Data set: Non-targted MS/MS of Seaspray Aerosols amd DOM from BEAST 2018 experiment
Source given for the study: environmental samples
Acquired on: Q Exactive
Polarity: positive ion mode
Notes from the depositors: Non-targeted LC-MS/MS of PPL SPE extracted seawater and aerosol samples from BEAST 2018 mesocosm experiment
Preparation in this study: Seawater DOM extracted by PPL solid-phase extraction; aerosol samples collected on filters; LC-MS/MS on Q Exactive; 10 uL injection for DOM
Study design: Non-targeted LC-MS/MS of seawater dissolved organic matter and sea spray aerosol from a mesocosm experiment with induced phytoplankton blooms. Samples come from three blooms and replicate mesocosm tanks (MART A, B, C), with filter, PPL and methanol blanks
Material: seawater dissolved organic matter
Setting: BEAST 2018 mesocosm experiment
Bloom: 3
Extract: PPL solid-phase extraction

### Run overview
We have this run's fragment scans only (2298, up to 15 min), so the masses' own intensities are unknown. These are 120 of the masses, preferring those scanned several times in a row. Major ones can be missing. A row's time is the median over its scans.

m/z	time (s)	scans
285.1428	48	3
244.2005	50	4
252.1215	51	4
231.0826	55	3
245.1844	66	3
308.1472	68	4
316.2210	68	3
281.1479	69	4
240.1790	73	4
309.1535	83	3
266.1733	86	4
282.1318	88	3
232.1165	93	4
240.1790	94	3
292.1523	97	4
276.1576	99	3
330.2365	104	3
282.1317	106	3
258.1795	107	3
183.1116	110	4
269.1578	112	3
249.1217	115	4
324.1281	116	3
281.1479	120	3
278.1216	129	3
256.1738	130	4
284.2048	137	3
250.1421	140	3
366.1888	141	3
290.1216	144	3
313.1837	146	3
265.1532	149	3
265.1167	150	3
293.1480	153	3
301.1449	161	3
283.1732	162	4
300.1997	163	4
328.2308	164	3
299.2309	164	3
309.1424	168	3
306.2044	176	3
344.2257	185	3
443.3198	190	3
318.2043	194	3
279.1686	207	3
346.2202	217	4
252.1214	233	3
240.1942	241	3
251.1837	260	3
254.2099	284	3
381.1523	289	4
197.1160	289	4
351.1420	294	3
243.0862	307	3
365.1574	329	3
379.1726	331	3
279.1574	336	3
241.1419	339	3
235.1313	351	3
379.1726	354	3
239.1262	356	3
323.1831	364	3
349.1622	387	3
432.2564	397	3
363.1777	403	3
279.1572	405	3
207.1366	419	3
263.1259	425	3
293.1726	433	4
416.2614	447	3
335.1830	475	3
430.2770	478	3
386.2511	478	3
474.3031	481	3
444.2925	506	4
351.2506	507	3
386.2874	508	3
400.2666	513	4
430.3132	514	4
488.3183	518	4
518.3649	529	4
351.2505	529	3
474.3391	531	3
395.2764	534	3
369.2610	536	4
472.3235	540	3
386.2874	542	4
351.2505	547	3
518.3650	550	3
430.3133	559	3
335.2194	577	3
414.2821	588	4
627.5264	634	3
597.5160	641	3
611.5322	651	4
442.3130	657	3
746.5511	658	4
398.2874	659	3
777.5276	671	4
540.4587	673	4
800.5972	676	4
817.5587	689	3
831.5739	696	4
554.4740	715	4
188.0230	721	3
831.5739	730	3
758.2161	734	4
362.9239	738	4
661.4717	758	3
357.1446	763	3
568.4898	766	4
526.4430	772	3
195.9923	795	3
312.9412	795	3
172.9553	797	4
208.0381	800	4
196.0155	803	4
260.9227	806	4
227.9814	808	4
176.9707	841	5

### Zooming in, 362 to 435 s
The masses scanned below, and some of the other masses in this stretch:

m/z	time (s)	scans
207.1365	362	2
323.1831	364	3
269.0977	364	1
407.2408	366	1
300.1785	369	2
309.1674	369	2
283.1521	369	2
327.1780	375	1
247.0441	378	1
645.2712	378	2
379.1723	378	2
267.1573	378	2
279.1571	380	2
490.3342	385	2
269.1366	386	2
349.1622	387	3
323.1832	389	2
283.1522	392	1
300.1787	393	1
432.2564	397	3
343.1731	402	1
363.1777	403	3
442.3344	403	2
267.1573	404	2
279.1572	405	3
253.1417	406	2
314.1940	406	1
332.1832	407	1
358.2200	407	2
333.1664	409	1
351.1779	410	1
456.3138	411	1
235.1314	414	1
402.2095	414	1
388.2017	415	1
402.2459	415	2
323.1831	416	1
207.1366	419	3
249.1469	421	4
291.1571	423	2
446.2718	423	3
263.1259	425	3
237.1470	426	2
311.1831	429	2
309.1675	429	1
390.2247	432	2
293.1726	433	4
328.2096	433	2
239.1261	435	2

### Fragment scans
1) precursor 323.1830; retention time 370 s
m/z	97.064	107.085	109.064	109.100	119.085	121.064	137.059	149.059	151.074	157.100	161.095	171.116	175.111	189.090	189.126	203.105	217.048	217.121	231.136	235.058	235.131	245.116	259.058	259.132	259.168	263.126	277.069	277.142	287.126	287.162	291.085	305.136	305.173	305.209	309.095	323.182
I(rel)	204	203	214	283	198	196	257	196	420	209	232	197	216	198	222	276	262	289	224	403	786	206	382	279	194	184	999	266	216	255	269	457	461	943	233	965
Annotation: Losses from the precursor: H2O to 305.173, 2 H2O to 287.162, C2H6O to 277.142, CH2O2 + H2O to 259.168. Best ion formula, uncertain: C18H27O5+. (p = 0.82)

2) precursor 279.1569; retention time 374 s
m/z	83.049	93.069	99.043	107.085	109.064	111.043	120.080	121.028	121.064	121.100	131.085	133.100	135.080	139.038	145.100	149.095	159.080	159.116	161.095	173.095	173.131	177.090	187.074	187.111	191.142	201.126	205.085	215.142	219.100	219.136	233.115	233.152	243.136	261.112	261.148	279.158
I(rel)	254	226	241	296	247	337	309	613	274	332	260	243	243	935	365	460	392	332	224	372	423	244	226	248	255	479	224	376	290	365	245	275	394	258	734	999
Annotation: Losses from the precursor: 2 H2O to 243.136, CH2O2 to 233.152, C2H4O2 to 219.136, CH2O2 + H2O to 215.142. Small ions: 173.131 C13H17+, 149.095 C10H13O+, 145.100 C11H13+, 139.038 C7H7O3+, 111.043 C6H7O2+.

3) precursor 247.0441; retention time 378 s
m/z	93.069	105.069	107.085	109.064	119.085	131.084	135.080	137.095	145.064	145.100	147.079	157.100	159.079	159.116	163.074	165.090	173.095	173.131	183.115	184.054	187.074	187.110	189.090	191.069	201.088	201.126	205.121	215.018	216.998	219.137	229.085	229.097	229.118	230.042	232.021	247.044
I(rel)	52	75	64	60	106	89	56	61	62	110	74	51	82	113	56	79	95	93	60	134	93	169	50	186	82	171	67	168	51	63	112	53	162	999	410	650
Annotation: Losses from the precursor: CH4O to 215.018. Best ion formula, uncertain: C10H15O3S2+. The call may need more than this one scan. (p = 0.74).
Chance of each structure for C10H14O3S2 [M+H]+:
- COc1cc([S+](C)[O-])c(OC)cc1SC (in silico) (10%)
- not listed (90%)

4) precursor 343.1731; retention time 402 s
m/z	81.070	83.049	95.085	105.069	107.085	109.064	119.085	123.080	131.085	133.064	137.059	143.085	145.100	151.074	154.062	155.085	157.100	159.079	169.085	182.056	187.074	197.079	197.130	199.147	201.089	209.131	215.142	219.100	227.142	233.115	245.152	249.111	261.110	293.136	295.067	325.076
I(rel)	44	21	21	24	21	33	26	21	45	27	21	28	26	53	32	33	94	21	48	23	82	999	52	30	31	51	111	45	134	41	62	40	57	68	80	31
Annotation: Reads as calcium adduct ion (CaC11H31N2O7+). (p = 0.52)

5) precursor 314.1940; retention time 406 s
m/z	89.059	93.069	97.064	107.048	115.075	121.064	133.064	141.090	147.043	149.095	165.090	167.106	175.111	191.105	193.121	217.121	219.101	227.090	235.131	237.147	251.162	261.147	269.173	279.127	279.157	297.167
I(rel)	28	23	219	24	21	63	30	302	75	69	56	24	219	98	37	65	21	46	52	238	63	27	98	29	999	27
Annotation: Likely formula C16H24O5 ([M+NH4]+, ion C16H28NO5+). (p = 0.99)

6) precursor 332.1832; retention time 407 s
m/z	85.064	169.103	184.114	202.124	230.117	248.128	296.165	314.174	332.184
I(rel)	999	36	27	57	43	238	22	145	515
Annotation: Composition C19H26NO4+; not identified further. (p = 0.97)

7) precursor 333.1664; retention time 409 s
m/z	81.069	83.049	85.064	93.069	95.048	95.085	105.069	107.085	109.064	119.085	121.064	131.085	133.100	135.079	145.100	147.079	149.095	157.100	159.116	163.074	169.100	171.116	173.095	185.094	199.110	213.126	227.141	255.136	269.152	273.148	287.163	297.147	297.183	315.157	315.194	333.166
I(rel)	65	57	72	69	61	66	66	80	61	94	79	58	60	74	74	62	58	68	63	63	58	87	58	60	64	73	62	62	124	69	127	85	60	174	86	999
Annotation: Fragment formulas: 315.157 C19H23O4+, 287.163 C18H23O3+. Composition C19H25O5+; not identified further. (p = 1.00)

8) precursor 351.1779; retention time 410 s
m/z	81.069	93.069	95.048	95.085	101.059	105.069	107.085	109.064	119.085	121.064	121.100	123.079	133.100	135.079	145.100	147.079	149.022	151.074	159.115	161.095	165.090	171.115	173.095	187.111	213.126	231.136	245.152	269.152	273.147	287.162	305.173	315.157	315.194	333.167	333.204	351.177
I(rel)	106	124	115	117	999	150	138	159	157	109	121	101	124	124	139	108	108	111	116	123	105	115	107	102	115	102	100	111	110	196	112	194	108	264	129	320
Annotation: Peaks explained: 333.167 C19H25O5+, 315.157 C19H23O4+, 287.162 C18H23O3+, 101.059 C5H9O2+. Likely formula C19H26O6 ([M+H]+, ion C19H27O6+). (p = 0.86)

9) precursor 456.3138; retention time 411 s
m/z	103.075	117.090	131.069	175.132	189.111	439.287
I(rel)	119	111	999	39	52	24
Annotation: Assigned ions: 131.069 C6H11O3+, 103.075 C5H11O2+. Likely formula C21H42O9 ([M+NH4]+, ion C21H46NO9+). (p = 0.83).
Chance of each structure for C21H42O9 [M+NH4]+:
- CC(O)COC(C)COC(C)COC(C)COC(C)COC(C)COC(C)C(=O)O (in silico) (19%)
- CC(O)COC(C)COC(C)COC(C)COC(C)COC(C)COCCC(=O)O (4%)
- not listed (77%)

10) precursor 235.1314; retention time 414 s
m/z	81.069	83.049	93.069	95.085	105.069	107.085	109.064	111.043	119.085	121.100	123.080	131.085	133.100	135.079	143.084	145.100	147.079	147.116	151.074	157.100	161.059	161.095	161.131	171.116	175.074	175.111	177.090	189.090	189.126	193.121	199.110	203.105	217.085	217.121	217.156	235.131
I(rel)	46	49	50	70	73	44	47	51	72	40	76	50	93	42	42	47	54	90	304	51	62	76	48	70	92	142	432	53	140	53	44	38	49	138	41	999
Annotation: Composition C14H19O3+; not identified further. (p = 1.00)

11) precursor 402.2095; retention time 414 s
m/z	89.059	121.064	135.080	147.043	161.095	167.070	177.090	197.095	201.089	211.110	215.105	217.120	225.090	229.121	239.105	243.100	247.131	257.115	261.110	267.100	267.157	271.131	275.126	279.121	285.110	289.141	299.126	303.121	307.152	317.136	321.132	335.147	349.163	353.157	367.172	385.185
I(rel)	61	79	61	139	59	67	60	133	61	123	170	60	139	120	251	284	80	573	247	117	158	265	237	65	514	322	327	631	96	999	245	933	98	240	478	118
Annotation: Likely formula C19H28O8 ([M+NH4]+, ion C19H32NO8+). (p = 0.99)

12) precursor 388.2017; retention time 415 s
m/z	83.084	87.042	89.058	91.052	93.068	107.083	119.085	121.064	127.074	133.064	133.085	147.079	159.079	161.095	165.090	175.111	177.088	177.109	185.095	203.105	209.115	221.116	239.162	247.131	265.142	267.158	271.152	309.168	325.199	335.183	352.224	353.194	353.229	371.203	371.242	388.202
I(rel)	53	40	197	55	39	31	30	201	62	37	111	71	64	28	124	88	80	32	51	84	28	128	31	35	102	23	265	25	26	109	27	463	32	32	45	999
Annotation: Small ions: 165.090 C10H13O2+, 133.085 C6H13O3+, 127.074 C7H11O2+, 121.064 C8H9O+, 119.085 C9H11+. Often a marker: 133.085 (polyethylene glycol unit); isomers are possible.

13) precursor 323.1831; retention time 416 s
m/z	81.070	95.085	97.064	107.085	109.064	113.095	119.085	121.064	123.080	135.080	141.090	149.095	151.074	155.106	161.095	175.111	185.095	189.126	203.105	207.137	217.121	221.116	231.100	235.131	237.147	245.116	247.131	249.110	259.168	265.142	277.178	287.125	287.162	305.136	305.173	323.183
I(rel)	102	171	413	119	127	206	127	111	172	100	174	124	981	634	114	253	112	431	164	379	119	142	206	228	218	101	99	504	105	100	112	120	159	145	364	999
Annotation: Composition C18H27O5+; not identified further. (p = 0.99)

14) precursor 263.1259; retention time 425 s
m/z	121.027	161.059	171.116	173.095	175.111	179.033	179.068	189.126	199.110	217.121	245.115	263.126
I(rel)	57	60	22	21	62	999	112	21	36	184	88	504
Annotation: Composition C15H19O4+; not identified further. (p = 1.00)

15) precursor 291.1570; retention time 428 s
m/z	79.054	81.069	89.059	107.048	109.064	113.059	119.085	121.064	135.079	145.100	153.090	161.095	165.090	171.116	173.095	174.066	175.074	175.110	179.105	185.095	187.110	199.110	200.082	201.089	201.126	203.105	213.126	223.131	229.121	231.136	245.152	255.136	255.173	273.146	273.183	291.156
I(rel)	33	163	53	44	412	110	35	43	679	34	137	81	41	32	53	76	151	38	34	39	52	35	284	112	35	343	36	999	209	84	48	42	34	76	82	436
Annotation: Assigned ions: 229.121 C15H17O2+, 223.131 C13H19O3+, 203.105 C13H15O2+, 135.079 C9H11O+, 109.064 C7H9O+, 81.069 C6H9+. Composition C17H23O4+; not identified further. (p = 0.99)

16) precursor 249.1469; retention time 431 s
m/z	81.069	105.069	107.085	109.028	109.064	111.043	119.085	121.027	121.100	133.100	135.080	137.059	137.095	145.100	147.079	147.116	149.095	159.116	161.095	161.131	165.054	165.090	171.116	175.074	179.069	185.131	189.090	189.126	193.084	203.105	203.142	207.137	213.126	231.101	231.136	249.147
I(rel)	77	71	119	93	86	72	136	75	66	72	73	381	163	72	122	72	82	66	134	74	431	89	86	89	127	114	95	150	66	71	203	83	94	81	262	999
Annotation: Composition C15H21O3+; not identified further. (p = 1.00)

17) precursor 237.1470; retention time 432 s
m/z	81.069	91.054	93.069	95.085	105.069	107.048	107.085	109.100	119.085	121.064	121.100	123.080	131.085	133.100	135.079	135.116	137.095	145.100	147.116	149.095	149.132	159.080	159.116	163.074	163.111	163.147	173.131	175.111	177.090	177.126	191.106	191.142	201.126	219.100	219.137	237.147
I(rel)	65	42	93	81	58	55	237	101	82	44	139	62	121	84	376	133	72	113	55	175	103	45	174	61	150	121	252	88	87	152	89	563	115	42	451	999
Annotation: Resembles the [M+H]+ spectrum of Terrecyclic Acid (C=C1C(=O)CC2C3CCC(C(=O)O)C12CC3(C)C, m/z 249.1485); the precursor differs by -C. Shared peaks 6, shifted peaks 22. Ion C14H21O3+, neutral C14H20O3. The formula is firmer than the structure.

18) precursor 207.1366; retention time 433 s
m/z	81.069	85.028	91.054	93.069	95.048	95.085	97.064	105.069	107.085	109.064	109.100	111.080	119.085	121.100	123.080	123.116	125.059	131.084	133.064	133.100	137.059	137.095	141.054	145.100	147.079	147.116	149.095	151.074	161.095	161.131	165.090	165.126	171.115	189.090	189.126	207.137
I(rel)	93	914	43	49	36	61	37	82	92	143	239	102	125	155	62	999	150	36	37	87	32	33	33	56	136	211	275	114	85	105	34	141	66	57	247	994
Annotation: Composition C13H19O2+; not identified further. (p = 0.99)

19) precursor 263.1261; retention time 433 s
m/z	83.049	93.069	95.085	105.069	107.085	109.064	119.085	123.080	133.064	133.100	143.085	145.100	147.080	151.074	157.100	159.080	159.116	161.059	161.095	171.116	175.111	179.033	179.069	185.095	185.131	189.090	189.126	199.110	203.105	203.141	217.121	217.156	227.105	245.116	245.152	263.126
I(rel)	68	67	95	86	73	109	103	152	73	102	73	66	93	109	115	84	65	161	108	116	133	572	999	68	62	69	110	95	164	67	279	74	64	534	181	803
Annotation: Assigned product ions: 245.116 C15H17O3+, 179.069 C10H11O3+, 179.033 C9H7O4+. Composition C15H19O4+; not identified further. (p = 1.00)

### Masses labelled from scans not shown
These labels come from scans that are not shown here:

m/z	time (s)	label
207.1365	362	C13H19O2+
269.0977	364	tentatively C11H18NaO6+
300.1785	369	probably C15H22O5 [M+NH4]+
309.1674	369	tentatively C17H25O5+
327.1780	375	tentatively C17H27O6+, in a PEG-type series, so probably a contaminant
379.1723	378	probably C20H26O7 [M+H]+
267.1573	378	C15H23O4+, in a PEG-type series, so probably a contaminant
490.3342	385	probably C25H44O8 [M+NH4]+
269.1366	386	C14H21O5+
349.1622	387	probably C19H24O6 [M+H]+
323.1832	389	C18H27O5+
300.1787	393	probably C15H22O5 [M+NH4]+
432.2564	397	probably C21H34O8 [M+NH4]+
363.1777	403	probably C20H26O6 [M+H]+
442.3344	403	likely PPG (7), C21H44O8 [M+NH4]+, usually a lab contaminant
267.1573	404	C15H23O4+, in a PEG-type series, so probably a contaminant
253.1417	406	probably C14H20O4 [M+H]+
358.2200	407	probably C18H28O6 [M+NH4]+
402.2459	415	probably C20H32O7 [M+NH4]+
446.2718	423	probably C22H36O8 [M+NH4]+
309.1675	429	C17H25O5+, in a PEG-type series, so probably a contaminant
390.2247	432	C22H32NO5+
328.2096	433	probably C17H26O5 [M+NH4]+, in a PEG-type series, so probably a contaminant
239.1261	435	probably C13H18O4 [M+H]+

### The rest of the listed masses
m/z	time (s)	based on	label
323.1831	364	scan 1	tentatively C18H27O5+
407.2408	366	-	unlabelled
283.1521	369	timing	probably [M+H]+ of the molecule that gives 300.1785 (C15H22O5)
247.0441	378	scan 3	tentatively C10H15O3S2+
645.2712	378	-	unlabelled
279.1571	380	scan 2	unlabelled
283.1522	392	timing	probably [M+H]+ of the molecule that gives 300.1787 (C15H22O5)
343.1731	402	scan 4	probably a calcium adduct ion
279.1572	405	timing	probably [M+H-H2O]+ of the molecule that gives 314.1940 (C16H24O5)
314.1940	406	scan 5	probably C16H24O5 [M+NH4]+
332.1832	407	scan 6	C19H26NO4+
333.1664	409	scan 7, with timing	probably [M+H-H2O]+ of the molecule that gives 351.1779 (C19H26O6)
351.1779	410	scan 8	probably C19H26O6 [M+H]+
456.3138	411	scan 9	probably C21H42O9 [M+NH4]+
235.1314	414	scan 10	C14H19O3+
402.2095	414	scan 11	probably C19H28O8 [M+NH4]+
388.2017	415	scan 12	unlabelled
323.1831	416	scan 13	C18H27O5+
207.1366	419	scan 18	C13H19O2+
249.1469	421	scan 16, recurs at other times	C15H21O3+ (perhaps background, or a peak's tail)
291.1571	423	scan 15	C17H23O4+
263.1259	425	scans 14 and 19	C15H19O4+
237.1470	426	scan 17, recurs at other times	probably C14H20O3 [M+H]+ (perhaps background, or a peak's tail)
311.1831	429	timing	probably [M+H]+ of the molecule that gives 328.2096 (C17H26O5), in a PEG-type series, so probably a contaminant
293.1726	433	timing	probably [M+H-H2O]+ of the molecule that gives 328.2096 (C17H26O5), in a PEG-type series, so probably a contaminant

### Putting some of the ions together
- At 369 s, 2 masses probably come from one molecule, C15H22O5: 300.1785 [M+NH4]+ and 283.1521 [M+H]+.
- At 393 s, 2 masses probably come from one molecule, C15H22O5: 300.1787 [M+NH4]+ and 283.1522 [M+H]+.
- At 406 s, 2 masses probably come from one molecule, C16H24O5: 314.1940 [M+NH4]+ and 279.1572 [M+H-H2O]+.
- At 410 s, 2 masses probably come from one molecule, C19H26O6: 351.1779 [M+H]+ and 333.1664 [M+H-H2O]+.
- At 433 s, 3 masses probably come from one molecule, C17H26O5, in a PEG-type series, so probably a contaminant: 328.2096 [M+NH4]+, 311.1831 [M+H]+ and 293.1726 [M+H-H2O]+.